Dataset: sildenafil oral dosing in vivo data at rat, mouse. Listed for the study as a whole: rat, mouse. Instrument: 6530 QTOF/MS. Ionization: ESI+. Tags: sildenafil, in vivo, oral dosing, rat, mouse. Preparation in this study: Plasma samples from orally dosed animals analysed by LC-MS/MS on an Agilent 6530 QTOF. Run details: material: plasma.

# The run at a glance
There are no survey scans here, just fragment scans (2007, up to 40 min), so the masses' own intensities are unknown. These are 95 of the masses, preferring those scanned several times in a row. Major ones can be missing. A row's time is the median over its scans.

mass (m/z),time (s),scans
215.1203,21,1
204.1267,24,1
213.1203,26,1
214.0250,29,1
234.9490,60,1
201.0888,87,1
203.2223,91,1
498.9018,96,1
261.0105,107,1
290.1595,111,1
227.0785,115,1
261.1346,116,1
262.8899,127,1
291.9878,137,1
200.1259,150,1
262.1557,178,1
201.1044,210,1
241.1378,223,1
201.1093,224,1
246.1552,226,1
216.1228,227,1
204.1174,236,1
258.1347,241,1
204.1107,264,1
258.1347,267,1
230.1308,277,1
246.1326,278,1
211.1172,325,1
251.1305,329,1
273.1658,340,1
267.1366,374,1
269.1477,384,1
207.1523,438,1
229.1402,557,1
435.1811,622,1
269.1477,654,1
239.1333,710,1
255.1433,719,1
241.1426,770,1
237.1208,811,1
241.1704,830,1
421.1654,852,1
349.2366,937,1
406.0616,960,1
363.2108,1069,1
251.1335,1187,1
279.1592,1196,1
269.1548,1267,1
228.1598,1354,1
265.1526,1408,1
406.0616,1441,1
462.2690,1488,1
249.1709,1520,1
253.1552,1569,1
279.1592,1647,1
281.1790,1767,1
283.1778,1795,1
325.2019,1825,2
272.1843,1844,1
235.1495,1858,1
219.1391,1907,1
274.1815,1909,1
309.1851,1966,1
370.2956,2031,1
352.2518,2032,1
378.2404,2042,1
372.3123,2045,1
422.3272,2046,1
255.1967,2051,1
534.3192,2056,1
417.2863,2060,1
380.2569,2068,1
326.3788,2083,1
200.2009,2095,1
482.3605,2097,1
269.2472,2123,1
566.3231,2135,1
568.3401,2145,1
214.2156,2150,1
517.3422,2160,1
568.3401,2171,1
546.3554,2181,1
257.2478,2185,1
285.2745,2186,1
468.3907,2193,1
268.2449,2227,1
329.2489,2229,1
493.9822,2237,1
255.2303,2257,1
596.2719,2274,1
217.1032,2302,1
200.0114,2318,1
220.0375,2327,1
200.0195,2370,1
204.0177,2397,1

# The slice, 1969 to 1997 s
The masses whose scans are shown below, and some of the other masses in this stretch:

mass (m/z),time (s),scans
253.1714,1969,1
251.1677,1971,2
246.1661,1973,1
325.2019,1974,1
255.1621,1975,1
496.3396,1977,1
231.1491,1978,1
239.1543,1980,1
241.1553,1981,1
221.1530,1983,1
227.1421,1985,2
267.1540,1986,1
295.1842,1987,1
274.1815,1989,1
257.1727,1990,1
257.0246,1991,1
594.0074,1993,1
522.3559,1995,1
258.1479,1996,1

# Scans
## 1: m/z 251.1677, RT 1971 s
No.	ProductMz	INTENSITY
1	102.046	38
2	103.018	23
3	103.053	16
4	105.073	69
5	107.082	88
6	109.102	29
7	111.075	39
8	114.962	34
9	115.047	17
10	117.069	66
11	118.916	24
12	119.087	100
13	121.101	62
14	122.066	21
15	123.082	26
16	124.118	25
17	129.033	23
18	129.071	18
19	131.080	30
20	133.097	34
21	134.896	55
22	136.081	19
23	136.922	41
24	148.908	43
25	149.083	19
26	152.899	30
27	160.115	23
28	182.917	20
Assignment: No confident match or formula.

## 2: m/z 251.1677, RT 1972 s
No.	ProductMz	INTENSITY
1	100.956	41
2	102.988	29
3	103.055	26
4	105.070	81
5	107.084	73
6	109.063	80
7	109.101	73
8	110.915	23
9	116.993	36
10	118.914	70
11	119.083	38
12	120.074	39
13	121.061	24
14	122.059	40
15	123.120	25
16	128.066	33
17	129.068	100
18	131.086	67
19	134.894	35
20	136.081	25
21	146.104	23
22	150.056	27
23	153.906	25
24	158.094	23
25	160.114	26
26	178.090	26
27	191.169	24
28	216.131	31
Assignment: Precursor loses H2O + NH3 to 216.131.

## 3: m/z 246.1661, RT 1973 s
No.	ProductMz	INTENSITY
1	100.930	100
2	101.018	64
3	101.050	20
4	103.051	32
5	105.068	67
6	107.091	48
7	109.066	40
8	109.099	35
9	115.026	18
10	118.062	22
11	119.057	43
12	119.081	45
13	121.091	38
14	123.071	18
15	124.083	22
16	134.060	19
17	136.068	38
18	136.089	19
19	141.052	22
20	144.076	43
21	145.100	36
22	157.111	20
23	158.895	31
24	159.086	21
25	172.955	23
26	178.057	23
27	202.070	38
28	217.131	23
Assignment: Unknown.

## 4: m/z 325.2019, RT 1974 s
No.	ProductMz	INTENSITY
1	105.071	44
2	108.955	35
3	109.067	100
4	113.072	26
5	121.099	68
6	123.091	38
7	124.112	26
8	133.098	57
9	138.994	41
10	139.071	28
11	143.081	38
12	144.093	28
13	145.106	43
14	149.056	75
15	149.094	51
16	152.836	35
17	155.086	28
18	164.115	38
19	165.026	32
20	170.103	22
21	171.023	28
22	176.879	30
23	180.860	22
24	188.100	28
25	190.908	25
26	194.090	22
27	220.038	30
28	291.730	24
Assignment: Small ions: 124.112 C8H14N+, 113.072 C5H9N2O+.

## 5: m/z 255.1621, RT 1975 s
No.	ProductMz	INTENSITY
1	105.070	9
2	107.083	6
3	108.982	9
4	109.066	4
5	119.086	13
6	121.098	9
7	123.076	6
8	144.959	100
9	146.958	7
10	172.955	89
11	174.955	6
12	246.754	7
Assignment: Small ions: 119.086 C9H11+, 105.070 C8H9+.

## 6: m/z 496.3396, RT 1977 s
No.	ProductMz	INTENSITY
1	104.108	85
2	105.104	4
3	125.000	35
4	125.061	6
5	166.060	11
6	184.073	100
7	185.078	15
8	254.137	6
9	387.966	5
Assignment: LPC 16:0, C24H50NO7P, [M+H]+; lysophosphatidylcholine by its class-specific fragments.
Assigned peaks: 104.108 C5H14NO+; 125.000 C2H6O4P+; 184.073 C5H15NO4P+

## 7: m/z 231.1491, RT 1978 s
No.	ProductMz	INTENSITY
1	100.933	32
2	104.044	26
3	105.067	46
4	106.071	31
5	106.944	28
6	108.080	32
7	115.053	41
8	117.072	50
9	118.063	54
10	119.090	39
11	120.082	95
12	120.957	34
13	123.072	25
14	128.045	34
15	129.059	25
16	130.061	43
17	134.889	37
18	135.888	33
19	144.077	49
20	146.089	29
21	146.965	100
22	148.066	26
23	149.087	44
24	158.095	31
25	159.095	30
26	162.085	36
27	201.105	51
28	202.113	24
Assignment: Small ions: 120.082 C8H10N+. Possible markers: 120.082 (phenylalanine immonium).

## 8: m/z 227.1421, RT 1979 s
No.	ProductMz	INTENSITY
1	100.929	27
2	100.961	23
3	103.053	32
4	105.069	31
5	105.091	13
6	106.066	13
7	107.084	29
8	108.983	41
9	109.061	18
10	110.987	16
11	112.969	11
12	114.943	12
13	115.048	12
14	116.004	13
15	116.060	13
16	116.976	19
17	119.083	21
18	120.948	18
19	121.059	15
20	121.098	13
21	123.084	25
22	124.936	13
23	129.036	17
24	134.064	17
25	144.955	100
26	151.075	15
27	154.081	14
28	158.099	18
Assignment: Small ions: 105.091 C5H13O2+, 105.069 C8H9+.

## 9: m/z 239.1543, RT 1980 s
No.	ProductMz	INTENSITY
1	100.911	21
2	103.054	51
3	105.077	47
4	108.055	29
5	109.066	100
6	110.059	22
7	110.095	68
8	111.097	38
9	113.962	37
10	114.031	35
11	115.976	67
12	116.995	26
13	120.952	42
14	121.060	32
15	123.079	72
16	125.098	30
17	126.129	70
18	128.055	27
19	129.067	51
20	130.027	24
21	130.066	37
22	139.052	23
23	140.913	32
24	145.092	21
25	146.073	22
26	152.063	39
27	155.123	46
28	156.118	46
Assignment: Ion formula probably C16H19N2+. Much of the strong signal is not assigned to this ion.

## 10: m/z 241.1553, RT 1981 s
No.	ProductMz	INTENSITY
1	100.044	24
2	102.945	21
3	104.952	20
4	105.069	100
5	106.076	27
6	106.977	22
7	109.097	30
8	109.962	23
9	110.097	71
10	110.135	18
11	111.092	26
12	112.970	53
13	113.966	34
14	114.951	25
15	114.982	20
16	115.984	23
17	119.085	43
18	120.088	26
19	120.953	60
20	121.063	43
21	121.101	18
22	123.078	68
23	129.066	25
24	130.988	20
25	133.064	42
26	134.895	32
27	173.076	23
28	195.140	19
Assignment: Ion formula probably C12H21N2O3+. A better scan would help confirm this. Much of the strong signal is not assigned to this ion.

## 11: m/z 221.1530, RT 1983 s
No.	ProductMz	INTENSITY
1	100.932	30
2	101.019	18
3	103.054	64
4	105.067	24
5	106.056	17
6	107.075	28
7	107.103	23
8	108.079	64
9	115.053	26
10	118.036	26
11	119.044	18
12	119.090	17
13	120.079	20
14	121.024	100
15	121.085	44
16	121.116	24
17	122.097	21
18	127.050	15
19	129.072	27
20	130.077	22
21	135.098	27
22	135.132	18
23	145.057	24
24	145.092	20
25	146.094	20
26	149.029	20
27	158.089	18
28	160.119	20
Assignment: Ion formula probably C14H21O2+. Much of the strong signal is not assigned to this ion.

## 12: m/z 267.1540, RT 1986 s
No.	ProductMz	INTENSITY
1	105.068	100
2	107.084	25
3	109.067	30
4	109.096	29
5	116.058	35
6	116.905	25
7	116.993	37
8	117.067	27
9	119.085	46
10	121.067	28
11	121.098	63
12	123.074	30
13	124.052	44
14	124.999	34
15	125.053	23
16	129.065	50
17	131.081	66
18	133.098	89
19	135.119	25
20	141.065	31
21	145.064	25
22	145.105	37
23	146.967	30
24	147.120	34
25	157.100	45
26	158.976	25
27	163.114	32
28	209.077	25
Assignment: Small ions: 119.085 C9H11+.

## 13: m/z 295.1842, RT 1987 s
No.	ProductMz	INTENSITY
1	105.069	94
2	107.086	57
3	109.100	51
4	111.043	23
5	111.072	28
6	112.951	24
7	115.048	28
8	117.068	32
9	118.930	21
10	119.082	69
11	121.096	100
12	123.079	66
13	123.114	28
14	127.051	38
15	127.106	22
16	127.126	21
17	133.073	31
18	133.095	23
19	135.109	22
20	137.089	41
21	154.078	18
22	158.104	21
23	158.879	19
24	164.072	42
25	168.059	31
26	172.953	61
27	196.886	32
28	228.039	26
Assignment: Small ions: 107.086 C8H11+.

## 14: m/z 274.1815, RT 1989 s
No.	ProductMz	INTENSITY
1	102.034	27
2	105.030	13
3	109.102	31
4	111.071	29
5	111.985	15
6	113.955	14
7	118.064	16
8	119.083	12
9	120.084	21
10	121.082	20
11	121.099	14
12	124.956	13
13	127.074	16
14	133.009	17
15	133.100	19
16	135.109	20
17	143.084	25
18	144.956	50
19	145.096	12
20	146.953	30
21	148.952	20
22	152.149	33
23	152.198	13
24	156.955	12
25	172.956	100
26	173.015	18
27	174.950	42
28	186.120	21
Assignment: Small ions: 109.102 C8H13+, 102.034 C7H4N+.

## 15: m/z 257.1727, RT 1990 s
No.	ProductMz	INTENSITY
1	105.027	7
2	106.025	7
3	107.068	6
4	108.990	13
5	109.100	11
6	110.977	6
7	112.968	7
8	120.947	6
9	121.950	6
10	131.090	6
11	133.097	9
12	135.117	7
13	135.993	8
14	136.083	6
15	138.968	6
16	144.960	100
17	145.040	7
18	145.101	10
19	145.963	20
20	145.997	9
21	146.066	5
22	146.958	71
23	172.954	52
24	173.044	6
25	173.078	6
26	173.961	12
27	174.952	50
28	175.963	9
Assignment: Small ions: 109.100 C8H13+.

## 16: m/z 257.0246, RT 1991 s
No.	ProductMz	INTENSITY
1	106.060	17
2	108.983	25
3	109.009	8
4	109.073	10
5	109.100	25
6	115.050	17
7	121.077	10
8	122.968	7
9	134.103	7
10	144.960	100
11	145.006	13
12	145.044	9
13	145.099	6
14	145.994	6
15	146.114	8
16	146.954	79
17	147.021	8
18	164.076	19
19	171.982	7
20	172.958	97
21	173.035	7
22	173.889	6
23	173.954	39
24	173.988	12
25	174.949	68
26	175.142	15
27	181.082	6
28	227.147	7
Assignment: Reads as inorganic or metal-containing ion.

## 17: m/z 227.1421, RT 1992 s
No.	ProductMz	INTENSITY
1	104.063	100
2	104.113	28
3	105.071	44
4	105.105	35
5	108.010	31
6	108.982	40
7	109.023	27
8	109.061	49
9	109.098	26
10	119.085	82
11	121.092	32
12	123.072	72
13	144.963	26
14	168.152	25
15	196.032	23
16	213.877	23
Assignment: Small ions: 119.085 C9H11+, 105.071 C8H9+.

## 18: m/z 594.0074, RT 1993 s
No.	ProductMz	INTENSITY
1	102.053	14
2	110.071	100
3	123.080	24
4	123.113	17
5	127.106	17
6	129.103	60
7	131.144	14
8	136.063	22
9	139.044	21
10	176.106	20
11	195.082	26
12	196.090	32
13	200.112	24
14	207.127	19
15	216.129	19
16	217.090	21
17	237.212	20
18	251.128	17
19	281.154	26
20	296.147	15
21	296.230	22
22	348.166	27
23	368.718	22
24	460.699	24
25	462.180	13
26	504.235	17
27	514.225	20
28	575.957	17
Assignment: Small ions: 131.144 C8H19O+, 129.103 C6H13N2O+, 110.071 C5H8N3+. Possible markers: 110.071 (histidine immonium).

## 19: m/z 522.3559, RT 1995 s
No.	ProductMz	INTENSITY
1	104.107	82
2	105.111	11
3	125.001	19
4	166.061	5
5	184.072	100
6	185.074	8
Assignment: LPC 18:1, C26H52NO7P, [M+H]+; lysophosphatidylcholine by its class-specific fragments.
Assigned peaks: 104.107 C5H14NO+; 125.001 C2H6O4P+

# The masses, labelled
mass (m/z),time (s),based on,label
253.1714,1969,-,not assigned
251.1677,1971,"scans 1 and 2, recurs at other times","not assigned (perhaps background, or a peak's tail)"
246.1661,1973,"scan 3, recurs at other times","not assigned (perhaps background, or a peak's tail)"
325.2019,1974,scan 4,not assigned
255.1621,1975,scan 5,not assigned
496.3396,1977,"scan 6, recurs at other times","LPC 16:0, C24H50NO7P [M+H]+ (perhaps background, or a peak's tail)"
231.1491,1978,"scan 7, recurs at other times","not assigned (perhaps background, or a peak's tail)"
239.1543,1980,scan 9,tentatively C16H19N2+ (the spectrum may be mixed)
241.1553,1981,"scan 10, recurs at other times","tentatively C12H21N2O3+ (the spectrum may be mixed) (perhaps background, or a peak's tail)"
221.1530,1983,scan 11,tentatively C14H21O2+ (the spectrum may be mixed)
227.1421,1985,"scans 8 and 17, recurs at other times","not assigned (perhaps background, or a peak's tail)"
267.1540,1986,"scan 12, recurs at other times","not assigned (perhaps background, or a peak's tail)"
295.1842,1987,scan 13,not assigned
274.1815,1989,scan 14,not assigned
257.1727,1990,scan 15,not assigned
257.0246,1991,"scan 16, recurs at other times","probably an inorganic or metal-containing ion (perhaps background, or a peak's tail)"
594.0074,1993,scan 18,not assigned
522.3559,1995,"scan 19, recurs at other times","LPC 18:1, C26H52NO7P [M+H]+ (perhaps background, or a peak's tail)"
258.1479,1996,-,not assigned